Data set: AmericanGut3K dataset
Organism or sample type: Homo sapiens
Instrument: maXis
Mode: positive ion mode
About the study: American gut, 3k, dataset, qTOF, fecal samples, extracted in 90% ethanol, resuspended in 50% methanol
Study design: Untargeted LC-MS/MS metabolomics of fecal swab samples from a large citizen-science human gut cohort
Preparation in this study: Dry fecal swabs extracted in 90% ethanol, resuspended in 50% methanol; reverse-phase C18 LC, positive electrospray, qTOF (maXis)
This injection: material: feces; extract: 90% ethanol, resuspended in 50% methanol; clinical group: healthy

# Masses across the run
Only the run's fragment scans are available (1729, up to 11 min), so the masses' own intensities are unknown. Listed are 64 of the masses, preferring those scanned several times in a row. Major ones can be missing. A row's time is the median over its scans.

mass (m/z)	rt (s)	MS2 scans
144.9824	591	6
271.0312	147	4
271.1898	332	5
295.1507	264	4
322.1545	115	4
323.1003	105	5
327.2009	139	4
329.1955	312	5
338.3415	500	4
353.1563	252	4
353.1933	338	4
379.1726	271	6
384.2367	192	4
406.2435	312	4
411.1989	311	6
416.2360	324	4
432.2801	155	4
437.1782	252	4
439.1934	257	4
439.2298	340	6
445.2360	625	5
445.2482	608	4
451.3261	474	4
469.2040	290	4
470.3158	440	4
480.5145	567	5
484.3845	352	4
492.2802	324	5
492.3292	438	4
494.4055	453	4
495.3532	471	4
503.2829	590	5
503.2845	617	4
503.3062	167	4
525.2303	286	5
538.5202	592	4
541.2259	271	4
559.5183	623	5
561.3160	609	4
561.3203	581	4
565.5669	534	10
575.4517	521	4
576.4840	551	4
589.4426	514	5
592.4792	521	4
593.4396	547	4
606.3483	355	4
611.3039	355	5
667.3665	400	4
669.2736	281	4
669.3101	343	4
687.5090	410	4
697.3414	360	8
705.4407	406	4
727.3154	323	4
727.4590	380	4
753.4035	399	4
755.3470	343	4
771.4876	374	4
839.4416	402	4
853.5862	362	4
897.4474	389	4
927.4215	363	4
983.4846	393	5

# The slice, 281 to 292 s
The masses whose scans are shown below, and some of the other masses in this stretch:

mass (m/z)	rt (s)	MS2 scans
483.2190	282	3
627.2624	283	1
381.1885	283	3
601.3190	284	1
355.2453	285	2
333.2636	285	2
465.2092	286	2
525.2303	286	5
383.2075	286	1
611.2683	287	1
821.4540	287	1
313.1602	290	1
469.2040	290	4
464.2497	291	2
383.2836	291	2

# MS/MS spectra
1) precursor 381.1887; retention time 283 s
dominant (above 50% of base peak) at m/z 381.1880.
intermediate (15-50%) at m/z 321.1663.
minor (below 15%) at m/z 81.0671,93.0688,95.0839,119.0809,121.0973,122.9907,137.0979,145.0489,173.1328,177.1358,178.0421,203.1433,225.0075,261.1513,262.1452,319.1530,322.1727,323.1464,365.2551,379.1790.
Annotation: Ion formula probably C18H30NaO7+.

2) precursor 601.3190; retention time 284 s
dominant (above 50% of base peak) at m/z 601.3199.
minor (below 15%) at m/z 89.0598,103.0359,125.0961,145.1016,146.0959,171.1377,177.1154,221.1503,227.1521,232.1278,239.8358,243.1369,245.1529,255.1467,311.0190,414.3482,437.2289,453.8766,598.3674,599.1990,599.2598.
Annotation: Fragments with one fitting formula: 146.0959 C10H12N+, 145.1016 C11H13+, 125.0961 C8H13O+, 89.0598 C4H9O2+. Often a marker: 89.0598 (polyethylene glycol unit); isomers are possible. Formula: undetermined. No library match.

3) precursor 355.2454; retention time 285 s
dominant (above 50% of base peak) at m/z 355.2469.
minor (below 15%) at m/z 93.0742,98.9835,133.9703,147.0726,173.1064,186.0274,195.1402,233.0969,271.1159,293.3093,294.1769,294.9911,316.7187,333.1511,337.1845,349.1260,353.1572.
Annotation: Ion formula probably C18H36NaO5+. This ion alone may not settle the call.

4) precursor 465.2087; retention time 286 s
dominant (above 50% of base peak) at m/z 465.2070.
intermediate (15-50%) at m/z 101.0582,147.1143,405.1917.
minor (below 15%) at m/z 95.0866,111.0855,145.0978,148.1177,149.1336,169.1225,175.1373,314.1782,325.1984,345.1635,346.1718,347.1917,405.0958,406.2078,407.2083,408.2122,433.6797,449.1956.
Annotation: Ion formula probably C22H34NaO9+. A better scan would help confirm this.

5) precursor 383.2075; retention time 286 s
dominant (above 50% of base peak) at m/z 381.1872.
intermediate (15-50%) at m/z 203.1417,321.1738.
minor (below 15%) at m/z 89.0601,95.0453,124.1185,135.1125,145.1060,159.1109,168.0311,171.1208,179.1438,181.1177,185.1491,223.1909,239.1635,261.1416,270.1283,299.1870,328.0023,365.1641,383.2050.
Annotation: Ion formula probably C20H31O7+. The call may need more than this one scan.

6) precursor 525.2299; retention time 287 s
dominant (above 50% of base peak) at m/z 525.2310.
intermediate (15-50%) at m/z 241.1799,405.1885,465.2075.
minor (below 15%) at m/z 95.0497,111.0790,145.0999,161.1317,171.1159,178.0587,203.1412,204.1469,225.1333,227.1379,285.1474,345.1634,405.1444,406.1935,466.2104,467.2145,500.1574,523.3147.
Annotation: Ion formula probably C24H38NaO11+. Estimated probability 0.76.
Annotated peaks:
95.0497 = C6H7O+
145.0999 = C11H13+
161.1317 = C12H17+
171.1159 = C13H15+
225.1333 = C9H21O6+
241.1799 = C14H25O3+
285.1474 = C18H21O3+
465.2075 = C22H34NaO9+
525.2310 = C24H38NaO11+ precursor

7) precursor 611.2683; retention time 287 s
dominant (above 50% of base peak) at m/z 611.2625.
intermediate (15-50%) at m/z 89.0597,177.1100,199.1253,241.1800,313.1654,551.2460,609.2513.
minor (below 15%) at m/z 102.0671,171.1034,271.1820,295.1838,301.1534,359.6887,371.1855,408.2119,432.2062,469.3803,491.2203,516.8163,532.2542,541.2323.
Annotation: Precursor loses C2H4O2 to 551.2460. Fragments with one fitting formula: 89.0597 C4H9O2+. Often a marker: 89.0597 (polyethylene glycol unit); isomers are possible. Formula: undetermined. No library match.

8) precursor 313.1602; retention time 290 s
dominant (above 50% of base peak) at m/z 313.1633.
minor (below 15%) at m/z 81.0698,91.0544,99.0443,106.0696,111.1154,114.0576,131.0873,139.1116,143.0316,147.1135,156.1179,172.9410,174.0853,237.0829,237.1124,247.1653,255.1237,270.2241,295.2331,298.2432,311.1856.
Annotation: Ion formula probably C14H26NaO6+. A better scan would help confirm this.

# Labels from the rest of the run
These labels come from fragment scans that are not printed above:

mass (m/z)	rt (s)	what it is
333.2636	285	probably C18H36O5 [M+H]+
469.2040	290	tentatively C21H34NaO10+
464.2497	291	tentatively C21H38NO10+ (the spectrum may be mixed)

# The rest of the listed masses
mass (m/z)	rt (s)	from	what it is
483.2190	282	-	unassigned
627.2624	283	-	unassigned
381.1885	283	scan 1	tentatively C18H30NaO7+
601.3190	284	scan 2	unassigned
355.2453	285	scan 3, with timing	probably [M+Na]+ of the molecule that gives 333.2636 (C18H36O5)
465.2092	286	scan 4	tentatively C22H34NaO9+
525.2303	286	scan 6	tentatively C24H38NaO11+
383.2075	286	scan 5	tentatively C20H31O7+
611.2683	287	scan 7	unassigned
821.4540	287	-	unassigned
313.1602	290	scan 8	tentatively C14H26NaO6+
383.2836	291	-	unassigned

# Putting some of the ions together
- At 285 s, 2 masses probably come from one molecule, C18H36O5: 333.2636 [M+H]+ and 355.2453 [M+Na]+.